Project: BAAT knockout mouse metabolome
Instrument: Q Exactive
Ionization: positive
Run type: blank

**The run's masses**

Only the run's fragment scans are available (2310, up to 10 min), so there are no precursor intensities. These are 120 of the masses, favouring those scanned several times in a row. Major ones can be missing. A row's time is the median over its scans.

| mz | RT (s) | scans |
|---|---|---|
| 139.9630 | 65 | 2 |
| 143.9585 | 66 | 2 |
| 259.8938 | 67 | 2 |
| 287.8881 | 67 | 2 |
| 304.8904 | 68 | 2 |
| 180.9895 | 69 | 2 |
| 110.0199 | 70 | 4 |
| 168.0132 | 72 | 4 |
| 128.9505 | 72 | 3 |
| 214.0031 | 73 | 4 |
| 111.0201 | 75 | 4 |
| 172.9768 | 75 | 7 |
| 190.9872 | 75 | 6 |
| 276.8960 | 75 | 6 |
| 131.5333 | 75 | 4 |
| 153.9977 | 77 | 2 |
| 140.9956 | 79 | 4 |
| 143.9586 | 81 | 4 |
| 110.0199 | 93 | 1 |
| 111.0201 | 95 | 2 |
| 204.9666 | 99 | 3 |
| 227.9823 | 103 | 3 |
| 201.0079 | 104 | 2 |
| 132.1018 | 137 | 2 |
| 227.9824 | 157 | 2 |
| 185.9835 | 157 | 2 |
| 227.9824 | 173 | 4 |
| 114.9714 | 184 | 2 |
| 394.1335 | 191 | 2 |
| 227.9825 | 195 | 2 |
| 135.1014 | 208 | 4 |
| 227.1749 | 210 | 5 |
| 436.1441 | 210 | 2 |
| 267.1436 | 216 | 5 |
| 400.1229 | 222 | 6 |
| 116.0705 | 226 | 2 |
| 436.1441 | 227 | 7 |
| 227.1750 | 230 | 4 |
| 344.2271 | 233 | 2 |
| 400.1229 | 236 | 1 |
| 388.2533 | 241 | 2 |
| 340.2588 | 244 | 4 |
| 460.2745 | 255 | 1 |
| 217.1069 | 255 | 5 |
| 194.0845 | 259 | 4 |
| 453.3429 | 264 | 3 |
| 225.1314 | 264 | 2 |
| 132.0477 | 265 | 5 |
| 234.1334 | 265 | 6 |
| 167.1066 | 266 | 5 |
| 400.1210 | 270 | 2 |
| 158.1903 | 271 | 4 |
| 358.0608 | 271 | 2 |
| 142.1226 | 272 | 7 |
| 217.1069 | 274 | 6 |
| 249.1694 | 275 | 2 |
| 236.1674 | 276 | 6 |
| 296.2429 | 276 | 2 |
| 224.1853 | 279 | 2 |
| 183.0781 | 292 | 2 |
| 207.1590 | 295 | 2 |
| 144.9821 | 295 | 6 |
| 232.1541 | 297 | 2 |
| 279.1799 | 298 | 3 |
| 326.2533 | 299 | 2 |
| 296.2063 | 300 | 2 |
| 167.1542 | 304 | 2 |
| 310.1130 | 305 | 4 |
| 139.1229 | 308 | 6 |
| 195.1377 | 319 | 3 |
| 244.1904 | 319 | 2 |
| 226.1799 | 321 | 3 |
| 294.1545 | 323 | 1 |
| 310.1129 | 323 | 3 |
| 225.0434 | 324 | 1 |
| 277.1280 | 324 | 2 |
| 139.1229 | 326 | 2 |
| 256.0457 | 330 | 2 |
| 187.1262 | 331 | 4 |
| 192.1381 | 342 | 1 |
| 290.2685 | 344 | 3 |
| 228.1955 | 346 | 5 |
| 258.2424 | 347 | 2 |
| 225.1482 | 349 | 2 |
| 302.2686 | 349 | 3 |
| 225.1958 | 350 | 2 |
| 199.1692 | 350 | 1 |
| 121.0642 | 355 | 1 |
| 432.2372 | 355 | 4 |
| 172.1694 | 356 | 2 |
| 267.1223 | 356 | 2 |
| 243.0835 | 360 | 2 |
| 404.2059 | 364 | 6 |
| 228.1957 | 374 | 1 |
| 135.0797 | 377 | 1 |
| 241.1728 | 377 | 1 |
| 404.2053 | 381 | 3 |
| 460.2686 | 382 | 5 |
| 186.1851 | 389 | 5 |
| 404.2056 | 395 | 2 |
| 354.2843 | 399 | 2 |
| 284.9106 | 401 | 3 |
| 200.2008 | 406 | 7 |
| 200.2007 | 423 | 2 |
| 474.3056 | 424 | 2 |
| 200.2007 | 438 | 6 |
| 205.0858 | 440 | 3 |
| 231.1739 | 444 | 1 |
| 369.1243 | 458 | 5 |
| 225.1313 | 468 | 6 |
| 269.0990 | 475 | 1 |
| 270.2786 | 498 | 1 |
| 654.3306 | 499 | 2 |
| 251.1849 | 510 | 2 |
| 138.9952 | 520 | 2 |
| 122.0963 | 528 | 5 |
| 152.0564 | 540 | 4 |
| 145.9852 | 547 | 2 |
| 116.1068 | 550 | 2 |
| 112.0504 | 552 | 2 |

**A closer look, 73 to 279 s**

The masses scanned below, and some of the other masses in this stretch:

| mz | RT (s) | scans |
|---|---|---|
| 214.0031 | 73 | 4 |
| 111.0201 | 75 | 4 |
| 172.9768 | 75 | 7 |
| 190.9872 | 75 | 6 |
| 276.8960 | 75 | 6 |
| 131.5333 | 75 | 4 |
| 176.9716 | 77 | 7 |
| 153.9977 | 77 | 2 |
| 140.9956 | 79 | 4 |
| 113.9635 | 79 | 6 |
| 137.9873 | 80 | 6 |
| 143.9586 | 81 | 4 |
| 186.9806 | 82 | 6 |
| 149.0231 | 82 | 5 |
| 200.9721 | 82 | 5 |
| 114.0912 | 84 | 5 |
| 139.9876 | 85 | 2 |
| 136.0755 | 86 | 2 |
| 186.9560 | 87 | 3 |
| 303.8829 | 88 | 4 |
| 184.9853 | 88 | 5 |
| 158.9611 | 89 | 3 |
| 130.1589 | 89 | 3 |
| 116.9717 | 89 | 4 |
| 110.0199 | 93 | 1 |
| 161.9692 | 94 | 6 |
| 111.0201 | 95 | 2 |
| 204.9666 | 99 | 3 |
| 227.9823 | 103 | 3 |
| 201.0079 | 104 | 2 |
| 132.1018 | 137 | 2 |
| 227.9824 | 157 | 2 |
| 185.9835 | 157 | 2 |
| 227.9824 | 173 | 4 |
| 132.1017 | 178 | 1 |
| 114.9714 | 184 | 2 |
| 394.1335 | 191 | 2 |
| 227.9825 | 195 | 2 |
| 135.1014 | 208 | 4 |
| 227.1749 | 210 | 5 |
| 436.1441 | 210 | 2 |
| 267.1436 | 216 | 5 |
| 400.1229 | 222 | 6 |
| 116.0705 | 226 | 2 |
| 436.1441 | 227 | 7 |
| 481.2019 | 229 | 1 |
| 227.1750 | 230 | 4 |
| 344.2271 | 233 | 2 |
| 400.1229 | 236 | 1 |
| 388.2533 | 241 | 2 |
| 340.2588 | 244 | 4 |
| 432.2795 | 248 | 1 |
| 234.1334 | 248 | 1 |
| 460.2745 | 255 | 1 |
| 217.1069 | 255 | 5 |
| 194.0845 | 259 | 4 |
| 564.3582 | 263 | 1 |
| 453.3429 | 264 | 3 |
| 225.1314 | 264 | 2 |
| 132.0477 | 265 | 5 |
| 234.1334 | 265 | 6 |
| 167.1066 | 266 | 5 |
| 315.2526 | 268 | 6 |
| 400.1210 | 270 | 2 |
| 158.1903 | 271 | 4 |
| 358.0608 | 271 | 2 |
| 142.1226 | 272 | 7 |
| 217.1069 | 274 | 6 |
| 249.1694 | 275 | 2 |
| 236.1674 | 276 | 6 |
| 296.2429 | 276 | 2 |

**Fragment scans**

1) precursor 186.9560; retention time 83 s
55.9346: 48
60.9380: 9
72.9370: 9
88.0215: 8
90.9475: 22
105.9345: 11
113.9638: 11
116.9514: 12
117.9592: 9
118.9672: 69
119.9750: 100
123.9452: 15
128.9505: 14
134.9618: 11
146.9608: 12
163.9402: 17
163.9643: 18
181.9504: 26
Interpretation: Likely inorganic or metal-containing ion. Confidence 0.80.

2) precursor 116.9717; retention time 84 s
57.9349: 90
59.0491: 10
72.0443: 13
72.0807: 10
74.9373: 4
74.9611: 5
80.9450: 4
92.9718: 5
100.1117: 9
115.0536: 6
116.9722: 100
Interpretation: Formula: undetermined. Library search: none.

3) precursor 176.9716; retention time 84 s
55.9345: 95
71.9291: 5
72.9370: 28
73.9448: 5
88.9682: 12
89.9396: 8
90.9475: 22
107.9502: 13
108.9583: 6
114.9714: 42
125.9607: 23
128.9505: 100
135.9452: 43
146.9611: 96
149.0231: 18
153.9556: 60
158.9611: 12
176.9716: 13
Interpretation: Likely inorganic or metal-containing ion. Confidence 0.80.

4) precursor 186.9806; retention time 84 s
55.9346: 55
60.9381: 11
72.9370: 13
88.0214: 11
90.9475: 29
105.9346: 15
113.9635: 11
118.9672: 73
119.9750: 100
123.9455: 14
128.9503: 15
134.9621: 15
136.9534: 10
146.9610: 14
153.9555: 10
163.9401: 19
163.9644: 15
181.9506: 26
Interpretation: Likely inorganic or metal-containing ion. Confidence 0.80.

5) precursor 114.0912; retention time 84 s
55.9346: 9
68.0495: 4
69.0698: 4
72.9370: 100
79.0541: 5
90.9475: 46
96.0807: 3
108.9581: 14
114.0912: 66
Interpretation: Best ion formula, uncertain: C6H12NO+. Much of the strong signal is not assigned to this ion.

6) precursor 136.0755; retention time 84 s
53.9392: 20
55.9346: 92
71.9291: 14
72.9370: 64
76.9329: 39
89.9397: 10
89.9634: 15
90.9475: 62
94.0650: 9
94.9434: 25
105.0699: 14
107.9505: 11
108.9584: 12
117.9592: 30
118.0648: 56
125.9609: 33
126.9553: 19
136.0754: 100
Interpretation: Mass differences fit H2O to 118.0648. Composition C8H10NO+; not identified further.

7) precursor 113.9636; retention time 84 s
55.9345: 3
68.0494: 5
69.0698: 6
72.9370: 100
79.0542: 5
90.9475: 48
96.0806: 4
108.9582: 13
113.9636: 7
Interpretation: Probably not a sample metabolite as such: iron adduct ion, FeC2H4NO+. Confidence 0.97.

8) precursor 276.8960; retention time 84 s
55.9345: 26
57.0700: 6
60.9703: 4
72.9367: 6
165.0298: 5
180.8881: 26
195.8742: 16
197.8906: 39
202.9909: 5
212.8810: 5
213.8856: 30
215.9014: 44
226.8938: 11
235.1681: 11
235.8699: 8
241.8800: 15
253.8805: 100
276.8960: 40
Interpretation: Likely inorganic or metal-containing ion. Confidence 0.80.

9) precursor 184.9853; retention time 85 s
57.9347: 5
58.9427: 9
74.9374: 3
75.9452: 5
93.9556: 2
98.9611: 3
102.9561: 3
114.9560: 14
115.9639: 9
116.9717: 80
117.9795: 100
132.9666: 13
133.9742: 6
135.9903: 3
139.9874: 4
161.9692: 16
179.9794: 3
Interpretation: Likely inorganic or metal-containing ion. Confidence 0.80.

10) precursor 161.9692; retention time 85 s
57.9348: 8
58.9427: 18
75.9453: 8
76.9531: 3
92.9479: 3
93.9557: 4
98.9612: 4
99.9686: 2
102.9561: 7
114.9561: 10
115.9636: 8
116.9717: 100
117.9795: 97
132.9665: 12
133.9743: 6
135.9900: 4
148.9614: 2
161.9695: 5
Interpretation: Likely inorganic or metal-containing ion. Confidence 0.80.

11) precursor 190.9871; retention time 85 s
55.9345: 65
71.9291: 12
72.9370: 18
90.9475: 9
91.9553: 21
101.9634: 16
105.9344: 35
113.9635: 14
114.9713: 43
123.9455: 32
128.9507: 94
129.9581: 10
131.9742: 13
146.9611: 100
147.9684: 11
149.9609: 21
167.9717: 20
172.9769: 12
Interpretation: Likely inorganic or metal-containing ion. Confidence 0.80.

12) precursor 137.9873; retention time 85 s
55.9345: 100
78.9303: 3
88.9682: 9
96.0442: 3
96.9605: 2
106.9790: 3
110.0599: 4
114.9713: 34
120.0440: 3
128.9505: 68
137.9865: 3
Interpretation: Likely inorganic or metal-containing ion. Confidence 0.80.

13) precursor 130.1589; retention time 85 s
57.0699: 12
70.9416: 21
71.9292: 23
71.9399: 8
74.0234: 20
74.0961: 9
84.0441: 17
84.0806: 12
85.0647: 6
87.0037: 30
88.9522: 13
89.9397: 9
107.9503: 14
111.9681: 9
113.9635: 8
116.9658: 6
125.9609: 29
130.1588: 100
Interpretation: Mass differences fit C4H8 to 74.0961. Best ion formula, uncertain: C8H20N+. Much of the strong signal is not assigned to this ion.

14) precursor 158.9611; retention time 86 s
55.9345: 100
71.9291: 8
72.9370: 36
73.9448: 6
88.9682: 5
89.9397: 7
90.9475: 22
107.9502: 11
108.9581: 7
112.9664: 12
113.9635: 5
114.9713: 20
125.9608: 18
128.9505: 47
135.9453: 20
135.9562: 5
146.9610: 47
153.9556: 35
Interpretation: Likely inorganic or metal-containing ion. Confidence 0.80.

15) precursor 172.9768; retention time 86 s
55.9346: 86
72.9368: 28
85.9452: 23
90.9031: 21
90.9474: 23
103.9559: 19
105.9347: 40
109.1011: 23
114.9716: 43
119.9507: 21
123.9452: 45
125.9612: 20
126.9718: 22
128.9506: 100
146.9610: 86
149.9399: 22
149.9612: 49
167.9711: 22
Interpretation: Likely inorganic or metal-containing ion. Confidence 0.80.

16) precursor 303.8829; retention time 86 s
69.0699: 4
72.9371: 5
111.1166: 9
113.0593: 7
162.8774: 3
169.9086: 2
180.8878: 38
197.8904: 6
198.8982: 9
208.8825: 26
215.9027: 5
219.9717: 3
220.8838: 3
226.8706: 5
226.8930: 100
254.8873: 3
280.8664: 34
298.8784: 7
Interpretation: Likely inorganic or metal-containing ion. Confidence 0.80.

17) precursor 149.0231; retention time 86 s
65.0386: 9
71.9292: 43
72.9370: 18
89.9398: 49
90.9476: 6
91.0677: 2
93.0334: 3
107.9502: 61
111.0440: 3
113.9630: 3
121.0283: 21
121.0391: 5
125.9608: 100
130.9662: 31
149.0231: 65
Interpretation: Likely inorganic or metal-containing ion. Confidence 0.80.

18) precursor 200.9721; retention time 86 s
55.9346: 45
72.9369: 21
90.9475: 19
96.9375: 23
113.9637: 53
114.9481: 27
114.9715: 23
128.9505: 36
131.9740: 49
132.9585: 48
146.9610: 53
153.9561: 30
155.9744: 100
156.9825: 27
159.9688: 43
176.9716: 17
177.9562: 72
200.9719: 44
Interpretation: Likely inorganic or metal-containing ion. Confidence 0.80.

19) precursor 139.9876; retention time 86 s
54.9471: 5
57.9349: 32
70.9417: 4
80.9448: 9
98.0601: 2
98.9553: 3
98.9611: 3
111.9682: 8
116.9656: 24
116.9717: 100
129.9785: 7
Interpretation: Likely inorganic or metal-containing ion. Confidence 0.80.

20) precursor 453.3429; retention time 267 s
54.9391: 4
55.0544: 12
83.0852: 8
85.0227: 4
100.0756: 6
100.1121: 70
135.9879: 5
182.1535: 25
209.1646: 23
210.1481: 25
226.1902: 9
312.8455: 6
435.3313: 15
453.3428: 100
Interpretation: Composition C24H45N4O4+; not identified further. Confidence 0.99. Likely class: Lactams.

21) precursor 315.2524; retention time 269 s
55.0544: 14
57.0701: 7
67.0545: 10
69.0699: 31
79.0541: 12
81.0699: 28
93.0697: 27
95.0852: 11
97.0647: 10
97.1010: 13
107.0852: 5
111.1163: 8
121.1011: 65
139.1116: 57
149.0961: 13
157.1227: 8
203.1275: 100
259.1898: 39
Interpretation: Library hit: Dibutyl sebacate; C18H34O4; [M+H]+; CCCCOC(=O)CCCCCCCCC(=O)OCCCC.

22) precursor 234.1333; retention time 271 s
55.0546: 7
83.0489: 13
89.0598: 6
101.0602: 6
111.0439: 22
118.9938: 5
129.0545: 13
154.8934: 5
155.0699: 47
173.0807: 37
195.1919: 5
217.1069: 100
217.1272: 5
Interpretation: Composition C10H20NO5+; not identified further. Confidence 1.00.

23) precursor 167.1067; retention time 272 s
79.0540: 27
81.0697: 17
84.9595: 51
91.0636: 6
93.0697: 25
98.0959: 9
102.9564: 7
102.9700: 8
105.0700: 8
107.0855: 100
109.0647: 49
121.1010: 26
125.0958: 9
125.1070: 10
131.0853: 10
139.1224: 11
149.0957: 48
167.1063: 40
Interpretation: Composition C10H15O2+; not identified further. Confidence 1.00.

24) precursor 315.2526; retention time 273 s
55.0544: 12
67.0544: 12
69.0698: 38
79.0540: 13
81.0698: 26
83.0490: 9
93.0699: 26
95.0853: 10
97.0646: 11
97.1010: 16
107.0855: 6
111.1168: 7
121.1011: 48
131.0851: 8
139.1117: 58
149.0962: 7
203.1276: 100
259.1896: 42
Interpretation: [M+H]+, C18H34O4, CCCCOC(=O)CCCCCCCCC(=O)OCCCC, Dibutyl sebacate [level 2]

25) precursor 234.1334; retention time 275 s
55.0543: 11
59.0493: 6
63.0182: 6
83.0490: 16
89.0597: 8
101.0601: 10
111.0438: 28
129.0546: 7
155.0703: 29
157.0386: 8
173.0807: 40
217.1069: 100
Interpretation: Composition C10H20NO5+; not identified further. Confidence 1.00.

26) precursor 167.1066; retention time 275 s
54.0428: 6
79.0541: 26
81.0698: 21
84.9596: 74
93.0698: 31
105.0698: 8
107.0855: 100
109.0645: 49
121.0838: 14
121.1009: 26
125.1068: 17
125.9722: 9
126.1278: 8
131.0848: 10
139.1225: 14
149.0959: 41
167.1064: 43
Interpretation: Composition C10H15O2+; not identified further. Confidence 1.00.

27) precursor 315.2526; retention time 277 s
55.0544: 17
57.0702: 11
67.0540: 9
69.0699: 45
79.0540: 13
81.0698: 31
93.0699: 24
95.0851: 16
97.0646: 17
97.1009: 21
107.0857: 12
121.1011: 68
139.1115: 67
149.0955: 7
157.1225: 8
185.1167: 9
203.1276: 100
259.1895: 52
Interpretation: Dibutyl sebacate, C18H34O4, [M+H]+, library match (level 2). SMILES CCCCOC(=O)CCCCCCCCC(=O)OCCCC. (Lipids and lipid-like molecules / Fatty Acyls)

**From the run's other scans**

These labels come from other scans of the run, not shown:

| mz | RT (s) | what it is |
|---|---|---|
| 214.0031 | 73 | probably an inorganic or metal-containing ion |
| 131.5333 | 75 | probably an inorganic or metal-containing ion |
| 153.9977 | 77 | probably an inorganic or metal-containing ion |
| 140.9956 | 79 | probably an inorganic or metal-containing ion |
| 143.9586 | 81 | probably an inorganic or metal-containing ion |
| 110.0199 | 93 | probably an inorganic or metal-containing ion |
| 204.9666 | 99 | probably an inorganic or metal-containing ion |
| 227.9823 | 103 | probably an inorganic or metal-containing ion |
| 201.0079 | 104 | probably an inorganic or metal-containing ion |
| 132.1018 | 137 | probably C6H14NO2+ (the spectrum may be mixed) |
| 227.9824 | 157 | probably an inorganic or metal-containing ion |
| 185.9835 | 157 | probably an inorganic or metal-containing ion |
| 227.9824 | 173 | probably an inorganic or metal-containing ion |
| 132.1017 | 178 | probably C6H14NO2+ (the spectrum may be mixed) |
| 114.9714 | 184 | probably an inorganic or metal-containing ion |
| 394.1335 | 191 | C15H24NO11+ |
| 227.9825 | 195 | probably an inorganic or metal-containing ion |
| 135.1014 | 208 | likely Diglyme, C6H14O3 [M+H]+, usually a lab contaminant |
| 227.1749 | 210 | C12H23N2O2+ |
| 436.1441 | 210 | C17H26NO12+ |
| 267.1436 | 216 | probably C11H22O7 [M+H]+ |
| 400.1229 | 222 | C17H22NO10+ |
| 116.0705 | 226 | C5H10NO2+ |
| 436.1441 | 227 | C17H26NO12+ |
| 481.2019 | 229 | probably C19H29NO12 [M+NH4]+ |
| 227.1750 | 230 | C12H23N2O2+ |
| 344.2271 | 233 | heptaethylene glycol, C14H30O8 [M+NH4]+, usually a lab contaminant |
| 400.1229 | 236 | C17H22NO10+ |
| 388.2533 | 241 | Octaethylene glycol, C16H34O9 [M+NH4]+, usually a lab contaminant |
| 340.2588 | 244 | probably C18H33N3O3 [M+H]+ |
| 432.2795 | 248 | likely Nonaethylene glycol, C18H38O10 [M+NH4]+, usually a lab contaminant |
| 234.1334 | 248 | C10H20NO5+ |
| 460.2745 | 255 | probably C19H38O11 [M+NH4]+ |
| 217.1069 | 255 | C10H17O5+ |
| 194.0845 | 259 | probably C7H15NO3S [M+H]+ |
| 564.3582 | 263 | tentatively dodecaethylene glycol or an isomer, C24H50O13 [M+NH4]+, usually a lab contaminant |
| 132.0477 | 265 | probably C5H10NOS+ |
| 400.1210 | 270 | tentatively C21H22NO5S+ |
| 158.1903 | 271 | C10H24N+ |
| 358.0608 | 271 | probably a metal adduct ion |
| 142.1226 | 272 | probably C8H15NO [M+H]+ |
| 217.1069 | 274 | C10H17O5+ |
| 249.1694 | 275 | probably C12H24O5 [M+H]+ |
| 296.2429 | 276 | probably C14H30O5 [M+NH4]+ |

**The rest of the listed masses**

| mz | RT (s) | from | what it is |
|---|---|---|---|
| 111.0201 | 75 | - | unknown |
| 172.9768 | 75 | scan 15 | probably an inorganic or metal-containing ion |
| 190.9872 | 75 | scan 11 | probably an inorganic or metal-containing ion |
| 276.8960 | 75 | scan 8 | probably an inorganic or metal-containing ion |
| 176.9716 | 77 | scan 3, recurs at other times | probably an inorganic or metal-containing ion (perhaps background, or a peak's tail) |
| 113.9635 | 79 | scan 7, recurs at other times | probably an iron adduct ion (perhaps background, or a peak's tail) |
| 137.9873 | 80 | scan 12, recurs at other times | probably an inorganic or metal-containing ion (perhaps background, or a peak's tail) |
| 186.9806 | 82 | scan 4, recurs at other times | probably an inorganic or metal-containing ion (perhaps background, or a peak's tail) |
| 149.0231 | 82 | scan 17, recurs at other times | probably an inorganic or metal-containing ion (perhaps background, or a peak's tail) |
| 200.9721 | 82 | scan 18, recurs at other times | probably an inorganic or metal-containing ion (perhaps background, or a peak's tail) |
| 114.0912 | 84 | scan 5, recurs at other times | tentatively C6H12NO+ (the spectrum may be mixed) (perhaps background, or a peak's tail) |
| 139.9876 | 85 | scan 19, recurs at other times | probably an inorganic or metal-containing ion (perhaps background, or a peak's tail) |
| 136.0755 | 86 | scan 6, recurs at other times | probably C8H10NO+ (perhaps background, or a peak's tail) |
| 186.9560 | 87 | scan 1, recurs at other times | probably an inorganic or metal-containing ion (perhaps background, or a peak's tail) |
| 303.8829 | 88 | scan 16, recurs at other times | probably an inorganic or metal-containing ion (perhaps background, or a peak's tail) |
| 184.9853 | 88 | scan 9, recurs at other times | probably an inorganic or metal-containing ion (perhaps background, or a peak's tail) |
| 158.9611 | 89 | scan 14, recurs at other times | probably an inorganic or metal-containing ion (perhaps background, or a peak's tail) |
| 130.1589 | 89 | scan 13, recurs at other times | tentatively C8H20N+ (the spectrum may be mixed) (perhaps background, or a peak's tail) |
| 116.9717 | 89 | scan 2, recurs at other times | unknown (perhaps background, or a peak's tail) |
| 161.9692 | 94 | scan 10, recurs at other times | probably an inorganic or metal-containing ion (perhaps background, or a peak's tail) |
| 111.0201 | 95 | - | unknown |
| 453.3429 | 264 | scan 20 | C24H45N4O4+ |
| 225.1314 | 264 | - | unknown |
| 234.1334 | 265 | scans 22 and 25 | C10H20NO5+ |
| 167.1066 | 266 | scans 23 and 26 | C10H15O2+ |
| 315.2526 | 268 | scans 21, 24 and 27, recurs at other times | putatively Dibutyl sebacate, C18H34O4 [M+H]+, usually a lab contaminant (perhaps background, or a peak's tail) |
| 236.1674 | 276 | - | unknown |